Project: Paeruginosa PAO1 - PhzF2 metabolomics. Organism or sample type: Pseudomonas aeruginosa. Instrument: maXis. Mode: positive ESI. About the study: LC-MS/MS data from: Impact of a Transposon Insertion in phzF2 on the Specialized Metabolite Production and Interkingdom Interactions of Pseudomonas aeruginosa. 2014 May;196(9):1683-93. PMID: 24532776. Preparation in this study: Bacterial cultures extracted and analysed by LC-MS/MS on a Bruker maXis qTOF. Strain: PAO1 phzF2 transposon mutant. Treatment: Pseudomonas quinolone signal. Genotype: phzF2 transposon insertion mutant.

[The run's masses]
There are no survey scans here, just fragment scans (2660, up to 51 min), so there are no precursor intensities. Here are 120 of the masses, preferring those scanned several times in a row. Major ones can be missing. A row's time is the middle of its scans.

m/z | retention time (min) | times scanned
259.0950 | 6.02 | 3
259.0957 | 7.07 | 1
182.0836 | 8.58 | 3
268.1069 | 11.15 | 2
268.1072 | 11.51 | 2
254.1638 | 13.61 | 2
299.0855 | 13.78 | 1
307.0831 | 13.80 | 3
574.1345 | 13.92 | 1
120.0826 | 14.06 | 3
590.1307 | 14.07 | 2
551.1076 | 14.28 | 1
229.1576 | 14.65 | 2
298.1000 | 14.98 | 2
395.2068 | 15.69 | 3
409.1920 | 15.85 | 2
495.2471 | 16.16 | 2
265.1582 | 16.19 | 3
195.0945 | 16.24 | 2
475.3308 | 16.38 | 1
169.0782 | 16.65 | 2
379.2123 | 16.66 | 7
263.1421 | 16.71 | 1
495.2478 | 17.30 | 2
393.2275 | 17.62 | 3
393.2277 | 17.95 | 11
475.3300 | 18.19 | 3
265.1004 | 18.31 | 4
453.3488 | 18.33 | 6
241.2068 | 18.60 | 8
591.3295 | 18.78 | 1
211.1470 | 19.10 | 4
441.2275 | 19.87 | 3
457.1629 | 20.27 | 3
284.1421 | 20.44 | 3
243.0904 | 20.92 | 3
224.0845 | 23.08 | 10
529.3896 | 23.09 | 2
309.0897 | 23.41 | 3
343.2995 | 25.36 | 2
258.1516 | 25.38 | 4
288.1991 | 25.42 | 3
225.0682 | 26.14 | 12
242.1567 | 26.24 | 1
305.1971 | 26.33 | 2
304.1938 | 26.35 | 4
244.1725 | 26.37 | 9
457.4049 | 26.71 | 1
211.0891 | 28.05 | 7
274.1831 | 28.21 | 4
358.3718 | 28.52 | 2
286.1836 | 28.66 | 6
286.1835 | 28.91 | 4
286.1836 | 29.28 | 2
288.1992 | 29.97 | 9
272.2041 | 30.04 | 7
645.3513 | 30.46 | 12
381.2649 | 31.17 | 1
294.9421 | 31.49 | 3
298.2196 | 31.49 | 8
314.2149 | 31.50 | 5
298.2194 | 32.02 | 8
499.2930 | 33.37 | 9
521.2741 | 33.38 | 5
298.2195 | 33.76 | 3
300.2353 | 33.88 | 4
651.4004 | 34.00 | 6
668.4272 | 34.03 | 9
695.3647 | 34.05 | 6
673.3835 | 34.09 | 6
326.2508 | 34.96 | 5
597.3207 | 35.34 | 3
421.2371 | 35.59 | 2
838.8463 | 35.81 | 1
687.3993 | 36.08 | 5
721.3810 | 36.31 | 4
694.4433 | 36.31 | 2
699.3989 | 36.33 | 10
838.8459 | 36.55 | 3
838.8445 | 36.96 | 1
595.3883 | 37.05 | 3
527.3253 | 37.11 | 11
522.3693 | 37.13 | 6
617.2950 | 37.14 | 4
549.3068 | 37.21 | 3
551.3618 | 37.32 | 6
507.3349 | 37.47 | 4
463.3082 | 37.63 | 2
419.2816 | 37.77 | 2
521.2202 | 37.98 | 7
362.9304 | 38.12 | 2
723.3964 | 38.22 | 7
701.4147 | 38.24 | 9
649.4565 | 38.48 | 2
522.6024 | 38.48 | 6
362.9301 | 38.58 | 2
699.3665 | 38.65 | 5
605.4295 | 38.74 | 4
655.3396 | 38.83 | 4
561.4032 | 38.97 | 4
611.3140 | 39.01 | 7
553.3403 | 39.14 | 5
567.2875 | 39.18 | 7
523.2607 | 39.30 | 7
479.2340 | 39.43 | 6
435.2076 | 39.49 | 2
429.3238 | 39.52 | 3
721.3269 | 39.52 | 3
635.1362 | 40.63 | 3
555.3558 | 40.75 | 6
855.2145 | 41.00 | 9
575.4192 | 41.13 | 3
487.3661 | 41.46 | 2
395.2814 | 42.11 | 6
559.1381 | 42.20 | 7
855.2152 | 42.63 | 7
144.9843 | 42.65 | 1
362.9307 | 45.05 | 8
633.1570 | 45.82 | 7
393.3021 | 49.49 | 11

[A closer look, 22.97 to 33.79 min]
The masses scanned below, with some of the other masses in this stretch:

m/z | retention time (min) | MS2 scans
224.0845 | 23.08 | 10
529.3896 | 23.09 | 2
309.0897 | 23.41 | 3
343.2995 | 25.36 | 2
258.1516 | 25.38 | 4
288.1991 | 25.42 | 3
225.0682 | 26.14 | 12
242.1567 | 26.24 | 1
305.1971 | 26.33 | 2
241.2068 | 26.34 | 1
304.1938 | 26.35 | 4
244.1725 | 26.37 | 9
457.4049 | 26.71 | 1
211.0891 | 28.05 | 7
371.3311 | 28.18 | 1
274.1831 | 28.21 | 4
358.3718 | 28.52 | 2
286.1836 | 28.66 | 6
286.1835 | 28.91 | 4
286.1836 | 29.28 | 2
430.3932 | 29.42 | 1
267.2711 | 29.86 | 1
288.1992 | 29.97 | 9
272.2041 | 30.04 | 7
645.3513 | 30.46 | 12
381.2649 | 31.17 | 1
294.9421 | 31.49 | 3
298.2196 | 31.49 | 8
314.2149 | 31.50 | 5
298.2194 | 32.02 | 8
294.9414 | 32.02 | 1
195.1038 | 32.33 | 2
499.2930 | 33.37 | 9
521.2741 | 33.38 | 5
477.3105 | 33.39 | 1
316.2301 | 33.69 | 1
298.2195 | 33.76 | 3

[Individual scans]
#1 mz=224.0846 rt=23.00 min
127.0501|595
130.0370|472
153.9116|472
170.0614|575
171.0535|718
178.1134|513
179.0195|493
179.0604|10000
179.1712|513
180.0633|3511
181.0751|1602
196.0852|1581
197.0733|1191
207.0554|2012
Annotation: Precursor loses NH3 to 207.0554, HCN to 197.0733, CH3NO to 179.0604. Likely phenazine-1-carboxamide, NC(=O)c1cccc2nc3ccccc3nc12 (C13H9N3O, [M+H]+). A better scan would help confirm this.
Candidates for C13H9N3O [M+H]+, with the chance of each: phenazine-1-carboxamide, NC(=O)c1cccc2nc3ccccc3nc12 0.90 | not listed 0.10

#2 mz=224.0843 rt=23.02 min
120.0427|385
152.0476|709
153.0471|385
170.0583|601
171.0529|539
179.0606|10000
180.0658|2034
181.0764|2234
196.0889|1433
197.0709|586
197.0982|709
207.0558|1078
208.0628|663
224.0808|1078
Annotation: Precursor loses NH3 to 207.0558, CO to 196.0889, HNCO to 181.0764, CH3NO to 179.0606. Likely phenazine-1-carboxamide, NC(=O)c1cccc2nc3ccccc3nc12 (C13H9N3O, [M+H]+). A better scan would help confirm this.
Candidates for C13H9N3O [M+H]+, with the chance of each: phenazine-1-carboxamide, NC(=O)c1cccc2nc3ccccc3nc12 0.90 | not listed 0.10

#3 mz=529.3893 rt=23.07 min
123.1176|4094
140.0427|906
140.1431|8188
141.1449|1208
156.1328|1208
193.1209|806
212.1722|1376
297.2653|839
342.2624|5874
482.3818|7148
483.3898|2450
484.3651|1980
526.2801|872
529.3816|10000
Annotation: Precursor loses CH3NO to 484.3651. Ion formula probably C28H53N2O7+.

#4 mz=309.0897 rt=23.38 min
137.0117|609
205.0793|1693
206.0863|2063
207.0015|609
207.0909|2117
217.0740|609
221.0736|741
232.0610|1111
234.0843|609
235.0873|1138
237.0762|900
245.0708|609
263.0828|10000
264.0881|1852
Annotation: Precursor loses CH2O2 to 263.0828, C2H2O3 to 235.0873. Likely Flazin, O=C(O)c1cc2c([nH]c3ccccc32)c(-c2ccc(CO)o2)n1 (C17H12N2O4, [M+H]+). Likely class: Harmala alkaloids.
Candidates for C17H12N2O4 [M+H]+, with the chance of each: Flazin, O=C(O)c1cc2c([nH]c3ccccc32)c(-c2ccc(CO)o2)n1 0.79 | not listed 0.21

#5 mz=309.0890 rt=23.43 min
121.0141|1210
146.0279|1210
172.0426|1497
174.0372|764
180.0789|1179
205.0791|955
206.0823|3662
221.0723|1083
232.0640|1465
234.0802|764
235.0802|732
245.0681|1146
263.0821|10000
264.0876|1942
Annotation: Precursor loses CH2O2 to 263.0821. Likely Flazin, O=C(O)c1cc2c([nH]c3ccccc32)c(-c2ccc(CO)o2)n1 (C17H12N2O4, [M+H]+).
Candidates for C17H12N2O4 [M+H]+, with the chance of each: Flazin, O=C(O)c1cc2c([nH]c3ccccc32)c(-c2ccc(CO)o2)n1 0.77 | not listed 0.23

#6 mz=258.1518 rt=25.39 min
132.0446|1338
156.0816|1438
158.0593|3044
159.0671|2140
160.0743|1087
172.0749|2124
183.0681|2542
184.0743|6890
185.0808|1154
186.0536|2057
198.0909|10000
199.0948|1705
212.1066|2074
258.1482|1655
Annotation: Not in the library, but it fragments like a known compound (CCCCCC=CCc1c(C)c(O)c2ccccc2[n+]1[O-]) offset by -28.0313 = -C2H4. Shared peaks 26, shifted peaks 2. Likely C16H19NO2, observed as [M+H]+. The scaffold is a hypothesis.

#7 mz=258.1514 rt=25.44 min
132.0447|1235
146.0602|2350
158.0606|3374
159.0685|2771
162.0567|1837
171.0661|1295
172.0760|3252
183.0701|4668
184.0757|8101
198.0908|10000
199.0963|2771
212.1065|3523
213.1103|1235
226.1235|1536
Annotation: Precursor loses CH4O to 226.1235, C2H6O to 212.1065.

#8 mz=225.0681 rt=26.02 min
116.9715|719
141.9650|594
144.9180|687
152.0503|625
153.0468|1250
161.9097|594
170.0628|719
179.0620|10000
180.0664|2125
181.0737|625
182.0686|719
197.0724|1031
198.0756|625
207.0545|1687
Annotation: Precursor loses CO to 197.0724, CH2O2 to 179.0620. [M+H]+ of C13H8N2O2: phenazine-1-carboxylic acid, O=C(O)c1cccc2nc3ccccc3nc12. A better scan would help confirm this.
Candidates for C13H8N2O2 [M+H]+, with the chance of each: phenazine-1-carboxylic acid, O=C(O)c1cccc2nc3ccccc3nc12 0.90 | not listed 0.10

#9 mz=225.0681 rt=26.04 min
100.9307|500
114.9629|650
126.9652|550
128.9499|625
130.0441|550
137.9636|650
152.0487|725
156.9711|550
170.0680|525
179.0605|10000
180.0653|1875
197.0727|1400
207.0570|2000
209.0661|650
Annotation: Precursor loses H2O to 207.0570, CO to 197.0727, CH2O2 to 179.0605. Likely phenazine-1-carboxylic acid, O=C(O)c1cccc2nc3ccccc3nc12 (C13H8N2O2, [M+H]+). Likely class: Diazanaphthalenes. A better scan would help confirm this.
Candidates for C13H8N2O2 [M+H]+, with the chance of each: phenazine-1-carboxylic acid, O=C(O)c1cccc2nc3ccccc3nc12 0.89 | not listed 0.11

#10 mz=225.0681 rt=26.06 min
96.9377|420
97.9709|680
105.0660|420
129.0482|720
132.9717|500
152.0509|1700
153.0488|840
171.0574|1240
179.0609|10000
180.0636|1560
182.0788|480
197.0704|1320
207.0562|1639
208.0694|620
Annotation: Precursor loses H2O to 207.0562, CH2O2 to 179.0609. [M+H]+ of C13H8N2O2: phenazine-1-carboxylic acid, O=C(O)c1cccc2nc3ccccc3nc12. A better scan would help confirm this.
Candidates for C13H8N2O2 [M+H]+, with the chance of each: phenazine-1-carboxylic acid, O=C(O)c1cccc2nc3ccccc3nc12 0.90 | not listed 0.10

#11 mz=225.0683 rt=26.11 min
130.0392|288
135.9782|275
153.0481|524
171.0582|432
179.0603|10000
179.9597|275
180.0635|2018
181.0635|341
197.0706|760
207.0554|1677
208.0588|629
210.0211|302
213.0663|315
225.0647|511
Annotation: Precursor loses H2O to 207.0554, CH2O2 to 179.0603. Likely phenazine-1-carboxylic acid, O=C(O)c1cccc2nc3ccccc3nc12 (C13H8N2O2, [M+H]+). A better scan would help confirm this.
Candidates for C13H8N2O2 [M+H]+, with the chance of each: phenazine-1-carboxylic acid, O=C(O)c1cccc2nc3ccccc3nc12 0.89 | not listed 0.11

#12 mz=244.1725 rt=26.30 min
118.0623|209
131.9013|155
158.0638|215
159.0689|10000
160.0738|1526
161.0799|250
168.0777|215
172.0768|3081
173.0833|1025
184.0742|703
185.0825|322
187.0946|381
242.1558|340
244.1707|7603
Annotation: Likely HHQ, CCCCCCCc1cc(=O)c2ccccc2[nH]1 (C16H21NO, [M+H]+). A better scan would help confirm this.
Candidates for C16H21NO [M+H]+, with the chance of each: HHQ, CCCCCCCc1cc(=O)c2ccccc2[nH]1 0.80 | not listed 0.20

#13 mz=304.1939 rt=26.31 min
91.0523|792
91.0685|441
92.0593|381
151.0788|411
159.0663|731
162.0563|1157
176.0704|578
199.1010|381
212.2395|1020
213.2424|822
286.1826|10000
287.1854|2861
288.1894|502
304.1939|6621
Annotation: Precursor loses H2O to 286.1826. Ion formula probably C18H26NO3+.

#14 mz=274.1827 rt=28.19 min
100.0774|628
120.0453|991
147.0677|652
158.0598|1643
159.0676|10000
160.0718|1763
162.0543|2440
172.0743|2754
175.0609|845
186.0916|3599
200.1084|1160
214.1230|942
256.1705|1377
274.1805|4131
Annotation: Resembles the [M+H]+ spectrum of a known compound (CCCCCC=CCc1c(C)c(O)c2ccccc2[n+]1[O-], m/z 286.1802); the precursor differs by -C. (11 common, 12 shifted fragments) Likely C17H23NO2, observed as [M+H]+. The formula is firmer than the structure.

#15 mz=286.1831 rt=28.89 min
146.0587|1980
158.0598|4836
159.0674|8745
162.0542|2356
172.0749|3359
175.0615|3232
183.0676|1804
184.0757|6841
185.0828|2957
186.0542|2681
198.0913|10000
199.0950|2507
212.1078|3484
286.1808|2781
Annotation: Level 3: related to the [M+H]+ ion of a known compound, CCCCCCC=CCc1c(C)c(O)c2ccccc2[n+]1[O-], with -CH2 (-14.0157 Da). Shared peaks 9, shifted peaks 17. Formula C18H23NO2, [M+H]+. Treat the relationship as a lead only.

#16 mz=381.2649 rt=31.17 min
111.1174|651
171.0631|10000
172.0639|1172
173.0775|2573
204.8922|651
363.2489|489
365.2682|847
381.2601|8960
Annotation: Ion formula probably C20H38NaO5+.

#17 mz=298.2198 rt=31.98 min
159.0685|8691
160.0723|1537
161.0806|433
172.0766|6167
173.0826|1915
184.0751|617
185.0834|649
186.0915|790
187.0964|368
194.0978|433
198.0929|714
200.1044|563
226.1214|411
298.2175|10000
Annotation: [M+H]+ of C20H27NO; a weak lead is CCCCCCCCC=CCc1cc(=O)c2ccccc2[nH]1 or something close to it.

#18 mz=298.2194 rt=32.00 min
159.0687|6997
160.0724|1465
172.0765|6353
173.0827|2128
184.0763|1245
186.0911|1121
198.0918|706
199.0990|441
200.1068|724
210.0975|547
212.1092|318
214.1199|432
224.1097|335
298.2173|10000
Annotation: [M+H]+ of C20H27NO; a weak lead is CCCCCCCCC=CCc1cc(=O)c2ccccc2[nH]1 or something close to it.

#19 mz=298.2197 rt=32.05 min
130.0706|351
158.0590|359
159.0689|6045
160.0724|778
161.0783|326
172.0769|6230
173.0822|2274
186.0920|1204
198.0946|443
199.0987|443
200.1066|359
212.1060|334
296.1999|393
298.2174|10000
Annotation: [M+H]+ of C20H27NO; a weak lead is CCCCCCCCC=CCc1cc(=O)c2ccccc2[nH]1 or something close to it. Likely class: Quinolines and derivatives.

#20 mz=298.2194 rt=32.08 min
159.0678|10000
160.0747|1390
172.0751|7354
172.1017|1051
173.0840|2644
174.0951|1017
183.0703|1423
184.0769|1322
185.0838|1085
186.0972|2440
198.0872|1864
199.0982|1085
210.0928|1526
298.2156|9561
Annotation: [M+H]+ of C20H27NO; a weak lead is CCCCCCCCC=CCc1cc(=O)c2ccccc2[nH]1 or something close to it.
Candidates for C20H27NO [M+H]+, with the chance of each: CCCCCCCCC=CCc1cc(=O)c2ccccc2[nH]1 0.50 | 2-[(E)-dec-1-enyl]-1-methylquinolin-4-one, CCCCCCCCC=Cc1cc(=O)c2ccccc2n1C 0.06 | 2-octyl-1-prop-1-enylquinolin-4-one, CC=Cn1c(CCCCCCCC)cc(=O)c2ccccc21 0.04 | not listed 0.40

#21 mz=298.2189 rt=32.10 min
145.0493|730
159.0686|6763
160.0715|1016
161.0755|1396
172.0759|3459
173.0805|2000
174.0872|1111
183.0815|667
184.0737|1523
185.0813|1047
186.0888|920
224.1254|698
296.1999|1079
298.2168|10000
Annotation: The ion is C20H28NO+. A better scan would help confirm this.

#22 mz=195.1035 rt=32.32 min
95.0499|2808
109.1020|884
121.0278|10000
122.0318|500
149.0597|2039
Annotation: Precursor loses C2H6O to 149.0597. Ion C11H15O3+, likely [M+H]+ of C11H14O3; structure open.

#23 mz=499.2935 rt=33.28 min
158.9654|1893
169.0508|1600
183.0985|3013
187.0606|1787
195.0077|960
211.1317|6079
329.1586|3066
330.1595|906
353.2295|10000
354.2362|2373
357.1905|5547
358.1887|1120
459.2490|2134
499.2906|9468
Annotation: Precursor loses C6H10O4 to 353.2295. [M+Na]+ of C24H44O9; a weak lead is CCCCCCCC(CC(=O)O)OC(=O)CC(CCCCC)OC1OC(C)C(O)C(O)C1O or something close to it. Likely class: Fatty Acyls.
Candidates for C24H44O9 [M+Na]+, with the chance of each: CCCCCCCC(CC(=O)O)OC(=O)CC(CCCCC)OC1OC(C)C(O)C(O)C1O 0.14 | CCCCCCCC(CC(=O)OC(CCCCC)CC(=O)O)OC1OC(C)C(O)C(O)C1O (in silico) 0.05 | not listed 0.81

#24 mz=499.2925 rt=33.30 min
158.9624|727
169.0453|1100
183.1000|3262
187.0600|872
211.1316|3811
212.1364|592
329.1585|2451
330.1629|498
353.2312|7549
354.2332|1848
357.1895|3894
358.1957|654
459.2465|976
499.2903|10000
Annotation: Precursor loses C6H10O4 to 353.2312. [M+Na]+ of C24H44O9; a weak lead is CCCCCCCC(CC(=O)O)OC(=O)CC(CCCCC)OC1OC(C)C(O)C(O)C1O or something close to it.
Candidates for C24H44O9 [M+Na]+, with the chance of each: CCCCCCCC(CC(=O)O)OC(=O)CC(CCCCC)OC1OC(C)C(O)C(O)C1O 0.14 | CCCCCCCC(CC(=O)OC(CCCCC)CC(=O)O)OC1OC(C)C(O)C(O)C1O (in silico) 0.05 | not listed 0.81

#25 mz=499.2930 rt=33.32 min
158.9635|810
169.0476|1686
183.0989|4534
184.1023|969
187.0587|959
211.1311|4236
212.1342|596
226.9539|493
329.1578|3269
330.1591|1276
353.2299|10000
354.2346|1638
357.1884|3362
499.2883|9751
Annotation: Precursor loses C6H10O4 to 353.2299. [M+Na]+ of C24H44O9; a weak lead is CCCCCCCC(CC(=O)O)OC(=O)CC(CCCCC)OC1OC(C)C(O)C(O)C1O or something close to it.
Candidates for C24H44O9 [M+Na]+, with the chance of each: CCCCCCCC(CC(=O)O)OC(=O)CC(CCCCC)OC1OC(C)C(O)C(O)C1O 0.14 | CCCCCCCC(CC(=O)OC(CCCCC)CC(=O)O)OC1OC(C)C(O)C(O)C1O (in silico) 0.05 | not listed 0.81

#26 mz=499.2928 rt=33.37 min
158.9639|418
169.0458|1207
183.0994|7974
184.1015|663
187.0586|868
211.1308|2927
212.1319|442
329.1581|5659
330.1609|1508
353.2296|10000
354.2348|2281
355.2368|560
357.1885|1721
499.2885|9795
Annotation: Precursor loses C6H10O4 to 353.2296. [M+Na]+ of C24H44O9; a weak lead is CCCCCCCC(CC(=O)O)OC(=O)CC(CCCCC)OC1OC(C)C(O)C(O)C1O or something close to it.
Candidates for C24H44O9 [M+Na]+, with the chance of each: CCCCCCCC(CC(=O)O)OC(=O)CC(CCCCC)OC1OC(C)C(O)C(O)C1O 0.14 | CCCCCCCC(CC(=O)OC(CCCCC)CC(=O)O)OC1OC(C)C(O)C(O)C1O (in silico) 0.05 | not listed 0.81

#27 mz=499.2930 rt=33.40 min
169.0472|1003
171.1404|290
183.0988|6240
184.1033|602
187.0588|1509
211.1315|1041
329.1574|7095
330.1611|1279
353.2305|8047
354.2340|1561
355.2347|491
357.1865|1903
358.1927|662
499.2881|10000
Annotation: Precursor loses C6H10O4 to 353.2305. [M+Na]+ of C24H44O9; a weak lead is CCCCCCCC(CC(=O)O)OC(=O)CC(CCCCC)OC1OC(C)C(O)C(O)C1O or something close to it. Likely class: Fatty Acyls.
Candidates for C24H44O9 [M+Na]+, with the chance of each: CCCCCCCC(CC(=O)O)OC(=O)CC(CCCCC)OC1OC(C)C(O)C(O)C1O 0.14 | CCCCCCCC(CC(=O)OC(CCCCC)CC(=O)O)OC1OC(C)C(O)C(O)C1O (in silico) 0.05 | not listed 0.81

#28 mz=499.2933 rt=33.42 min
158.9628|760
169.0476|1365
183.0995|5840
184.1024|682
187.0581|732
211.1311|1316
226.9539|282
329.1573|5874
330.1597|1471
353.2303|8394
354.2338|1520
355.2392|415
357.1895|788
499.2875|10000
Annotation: Precursor loses C6H10O4 to 353.2303. [M+Na]+ of C24H44O9; a weak lead is CCCCCCCC(CC(=O)O)OC(=O)CC(CCCCC)OC1OC(C)C(O)C(O)C1O or something close to it.
Candidates for C24H44O9 [M+Na]+, with the chance of each: CCCCCCCC(CC(=O)O)OC(=O)CC(CCCCC)OC1OC(C)C(O)C(O)C1O 0.14 | CCCCCCCC(CC(=O)OC(CCCCC)CC(=O)O)OC1OC(C)C(O)C(O)C1O (in silico) 0.05 | not listed 0.81

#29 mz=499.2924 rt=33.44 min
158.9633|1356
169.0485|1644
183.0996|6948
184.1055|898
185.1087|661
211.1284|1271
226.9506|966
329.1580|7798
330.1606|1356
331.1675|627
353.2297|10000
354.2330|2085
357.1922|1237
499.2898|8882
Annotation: Precursor loses C6H10O4 to 353.2297. [M+Na]+ of C24H44O9; a weak lead is CCCCCCCC(CC(=O)O)OC(=O)CC(CCCCC)OC1OC(C)C(O)C(O)C1O or something close to it.
Candidates for C24H44O9 [M+Na]+, with the chance of each: CCCCCCCC(CC(=O)O)OC(=O)CC(CCCCC)OC1OC(C)C(O)C(O)C1O 0.14 | CCCCCCCC(CC(=O)OC(CCCCC)CC(=O)O)OC1OC(C)C(O)C(O)C1O (in silico) 0.05 | not listed 0.81

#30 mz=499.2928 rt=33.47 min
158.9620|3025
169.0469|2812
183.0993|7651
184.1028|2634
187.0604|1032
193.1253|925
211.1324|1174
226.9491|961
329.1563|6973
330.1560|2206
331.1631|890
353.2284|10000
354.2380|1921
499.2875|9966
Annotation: [M+Na]+ of C24H44O9; a weak lead is CCCCCCCC(CC(=O)O)OC(=O)CC(CCCCC)OC1OC(C)C(O)C(O)C1O or something close to it.
Candidates for C24H44O9 [M+Na]+, with the chance of each: CCCCCCCC(CC(=O)O)OC(=O)CC(CCCCC)OC1OC(C)C(O)C(O)C1O 0.14 | CCCCCCCC(CC(=O)OC(CCCCC)CC(=O)O)OC1OC(C)C(O)C(O)C1O (in silico) 0.05 | not listed 0.81

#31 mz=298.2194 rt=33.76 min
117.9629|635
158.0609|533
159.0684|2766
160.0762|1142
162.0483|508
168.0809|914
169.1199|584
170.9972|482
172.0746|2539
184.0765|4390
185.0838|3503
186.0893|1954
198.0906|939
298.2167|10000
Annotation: Tentative formulas, best first: C20H28NO+, score 0.90. If right, neutral C20H27NO, [M+H]+.

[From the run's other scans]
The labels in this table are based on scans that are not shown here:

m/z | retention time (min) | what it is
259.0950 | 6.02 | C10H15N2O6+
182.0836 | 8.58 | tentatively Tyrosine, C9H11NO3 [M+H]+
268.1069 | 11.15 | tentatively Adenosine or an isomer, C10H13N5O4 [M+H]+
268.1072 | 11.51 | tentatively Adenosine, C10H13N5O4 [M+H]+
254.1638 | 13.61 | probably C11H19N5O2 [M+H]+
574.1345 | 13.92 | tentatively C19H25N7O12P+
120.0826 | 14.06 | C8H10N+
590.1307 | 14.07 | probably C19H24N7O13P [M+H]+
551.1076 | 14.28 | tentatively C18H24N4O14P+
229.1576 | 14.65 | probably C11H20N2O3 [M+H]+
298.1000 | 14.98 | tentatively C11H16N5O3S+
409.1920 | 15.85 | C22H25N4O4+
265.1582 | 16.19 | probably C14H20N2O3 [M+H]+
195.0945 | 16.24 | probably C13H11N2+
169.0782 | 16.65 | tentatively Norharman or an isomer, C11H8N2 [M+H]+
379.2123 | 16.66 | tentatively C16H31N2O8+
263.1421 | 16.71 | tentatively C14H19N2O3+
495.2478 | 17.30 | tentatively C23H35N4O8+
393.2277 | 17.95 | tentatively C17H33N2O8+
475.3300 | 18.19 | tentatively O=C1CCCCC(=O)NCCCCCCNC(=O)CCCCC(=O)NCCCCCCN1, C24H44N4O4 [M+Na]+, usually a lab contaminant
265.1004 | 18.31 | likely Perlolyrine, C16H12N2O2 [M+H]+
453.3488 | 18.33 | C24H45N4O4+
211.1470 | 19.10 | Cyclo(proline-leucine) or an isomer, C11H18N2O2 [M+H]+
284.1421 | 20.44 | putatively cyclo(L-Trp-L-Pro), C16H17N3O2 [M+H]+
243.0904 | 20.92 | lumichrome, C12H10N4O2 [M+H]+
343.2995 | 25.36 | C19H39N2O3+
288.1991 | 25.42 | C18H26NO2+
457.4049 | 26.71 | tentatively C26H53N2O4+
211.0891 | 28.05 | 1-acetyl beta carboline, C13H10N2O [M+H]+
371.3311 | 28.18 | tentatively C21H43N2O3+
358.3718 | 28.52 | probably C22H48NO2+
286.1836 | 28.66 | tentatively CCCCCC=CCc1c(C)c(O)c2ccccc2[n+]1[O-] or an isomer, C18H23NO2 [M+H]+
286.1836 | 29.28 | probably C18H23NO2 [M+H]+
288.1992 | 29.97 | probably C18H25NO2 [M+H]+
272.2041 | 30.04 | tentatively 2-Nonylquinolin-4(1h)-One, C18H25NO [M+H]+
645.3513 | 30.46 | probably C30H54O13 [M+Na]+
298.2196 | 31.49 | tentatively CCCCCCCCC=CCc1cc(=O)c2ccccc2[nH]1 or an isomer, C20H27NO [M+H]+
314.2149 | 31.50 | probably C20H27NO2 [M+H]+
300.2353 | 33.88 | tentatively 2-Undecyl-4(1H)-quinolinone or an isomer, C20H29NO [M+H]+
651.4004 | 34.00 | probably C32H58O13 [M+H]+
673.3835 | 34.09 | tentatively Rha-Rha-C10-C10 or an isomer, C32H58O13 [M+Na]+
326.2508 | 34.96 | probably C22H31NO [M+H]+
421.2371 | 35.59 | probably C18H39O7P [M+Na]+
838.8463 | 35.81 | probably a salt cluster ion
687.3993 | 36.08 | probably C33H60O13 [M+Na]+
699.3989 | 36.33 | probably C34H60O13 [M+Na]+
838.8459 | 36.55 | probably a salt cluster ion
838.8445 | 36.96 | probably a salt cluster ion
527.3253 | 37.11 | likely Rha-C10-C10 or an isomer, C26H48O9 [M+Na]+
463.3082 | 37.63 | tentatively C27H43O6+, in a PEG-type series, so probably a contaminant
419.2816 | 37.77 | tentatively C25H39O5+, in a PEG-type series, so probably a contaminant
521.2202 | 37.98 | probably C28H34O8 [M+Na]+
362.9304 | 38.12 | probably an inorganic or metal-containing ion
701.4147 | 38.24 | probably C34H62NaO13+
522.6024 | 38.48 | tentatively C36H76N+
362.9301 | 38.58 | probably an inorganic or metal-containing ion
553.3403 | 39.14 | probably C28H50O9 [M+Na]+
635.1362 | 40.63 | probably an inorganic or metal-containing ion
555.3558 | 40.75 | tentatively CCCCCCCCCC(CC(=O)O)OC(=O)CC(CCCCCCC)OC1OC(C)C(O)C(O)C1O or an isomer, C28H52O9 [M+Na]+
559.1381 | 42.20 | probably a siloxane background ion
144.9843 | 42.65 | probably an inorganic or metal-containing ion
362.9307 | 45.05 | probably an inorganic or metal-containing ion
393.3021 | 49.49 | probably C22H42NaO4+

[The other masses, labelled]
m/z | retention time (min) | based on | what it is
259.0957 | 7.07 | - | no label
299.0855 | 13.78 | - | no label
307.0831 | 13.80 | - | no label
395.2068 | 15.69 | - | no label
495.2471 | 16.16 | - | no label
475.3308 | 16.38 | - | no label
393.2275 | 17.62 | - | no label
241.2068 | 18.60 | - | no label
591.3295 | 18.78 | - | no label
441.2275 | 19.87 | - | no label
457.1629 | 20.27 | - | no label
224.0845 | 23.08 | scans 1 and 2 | likely phenazine-1-carboxamide, C13H9N3O [M+H]+
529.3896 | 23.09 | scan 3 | tentatively C28H53N2O7+
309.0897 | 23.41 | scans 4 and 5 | likely Flazin, C17H12N2O4 [M+H]+
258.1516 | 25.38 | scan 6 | probably C16H19NO2 [M+H]+
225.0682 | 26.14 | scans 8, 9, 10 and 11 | likely phenazine-1-carboxylic acid, C13H8N2O2 [M+H]+
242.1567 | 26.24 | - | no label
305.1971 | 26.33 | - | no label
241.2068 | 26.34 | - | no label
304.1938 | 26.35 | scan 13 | tentatively C18H26NO3+
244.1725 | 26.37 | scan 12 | likely HHQ, C16H21NO [M+H]+
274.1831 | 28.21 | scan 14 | probably C17H23NO2 [M+H]+
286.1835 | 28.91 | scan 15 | probably C18H23NO2 [M+H]+
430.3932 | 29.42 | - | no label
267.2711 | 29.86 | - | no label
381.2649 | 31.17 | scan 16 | tentatively C20H38NaO5+
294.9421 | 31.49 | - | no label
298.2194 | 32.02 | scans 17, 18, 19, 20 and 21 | tentatively CCCCCCCCC=CCc1cc(=O)c2ccccc2[nH]1 or an isomer, C20H27NO [M+H]+
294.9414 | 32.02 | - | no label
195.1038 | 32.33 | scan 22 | probably C11H14O3 [M+H]+
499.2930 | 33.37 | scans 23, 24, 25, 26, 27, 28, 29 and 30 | tentatively CCCCCCCC(CC(=O)O)OC(=O)CC(CCCCC)OC1OC(C)C(O)C(O)C1O or an isomer, C24H44O9 [M+Na]+
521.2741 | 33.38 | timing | probably [M+2Na-H]+ of the molecule that gives 499.2930 (C24H44O9)
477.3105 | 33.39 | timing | probably [M+H]+ of the molecule that gives 499.2930 (C24H44O9)
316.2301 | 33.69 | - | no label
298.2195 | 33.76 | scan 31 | no label
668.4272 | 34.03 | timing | probably [M+NH4]+ of the molecule that gives 673.3835 (tentatively Rha-Rha-C10-C10 or an isomer)
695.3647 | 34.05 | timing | probably [M+2Na-H]+ of the molecule that gives 673.3835 (tentatively Rha-Rha-C10-C10 or an isomer)
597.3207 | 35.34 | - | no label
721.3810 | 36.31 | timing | probably [M+2Na-H]+ of the molecule that gives 699.3989 (C34H60O13)
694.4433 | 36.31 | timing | probably [M+NH4]+ of the molecule that gives 699.3989 (C34H60O13)
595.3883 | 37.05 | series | probably an ethoxylated polymer, one of a series with steps of C2H4O
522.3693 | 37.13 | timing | probably [M+NH4]+ of the molecule that gives 527.3253 (likely Rha-C10-C10 or an isomer)
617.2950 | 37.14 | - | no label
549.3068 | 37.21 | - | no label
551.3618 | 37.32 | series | probably an ethoxylated polymer, one of a series with steps of C2H4O
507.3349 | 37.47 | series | probably an ethoxylated polymer, one of a series with steps of C2H4O
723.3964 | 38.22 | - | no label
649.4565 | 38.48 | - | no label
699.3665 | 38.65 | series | probably an ethoxylated polymer, one of a series with steps of C2H4O
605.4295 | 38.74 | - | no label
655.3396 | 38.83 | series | probably an ethoxylated polymer, one of a series with steps of C2H4O
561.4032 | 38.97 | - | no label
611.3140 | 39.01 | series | probably an ethoxylated polymer, one of a series with steps of C2H4O
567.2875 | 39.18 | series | probably an ethoxylated polymer, one of a series with steps of C2H4O
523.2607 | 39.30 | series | probably an ethoxylated polymer, one of a series with steps of C2H4O
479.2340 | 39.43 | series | probably an ethoxylated polymer, one of a series with steps of C2H4O
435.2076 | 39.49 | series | probably an ethoxylated polymer, one of a series with steps of C2H4O
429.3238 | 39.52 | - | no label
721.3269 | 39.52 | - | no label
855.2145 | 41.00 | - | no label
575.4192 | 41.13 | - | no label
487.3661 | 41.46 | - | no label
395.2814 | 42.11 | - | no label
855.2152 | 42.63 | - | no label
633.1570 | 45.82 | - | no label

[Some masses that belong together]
- At 33.37 min, 3 masses probably come from one molecule, tentatively CCCCCCCC(CC(=O)O)OC(=O)CC(CCCCC)OC1OC(C)C(O)C(O)C1O or an isomer (C24H44O9): 499.2930 [M+Na]+, 477.3105 [M+H]+ and 521.2741 [M+2Na-H]+.
- At 34.09 min, 3 masses probably come from one molecule, tentatively Rha-Rha-C10-C10 or an isomer (C32H58O13): 673.3835 [M+Na]+, 668.4272 [M+NH4]+ and 695.3647 [M+2Na-H]+.
- At 36.33 min, 3 masses probably come from one molecule, C34H60O13: 699.3989 [M+Na]+, 694.4433 [M+NH4]+ and 721.3810 [M+2Na-H]+.
- At 37.11 min, 2 masses probably come from one molecule, likely Rha-C10-C10 or an isomer (C26H48O9): 527.3253 [M+Na]+ and 522.3693 [M+NH4]+.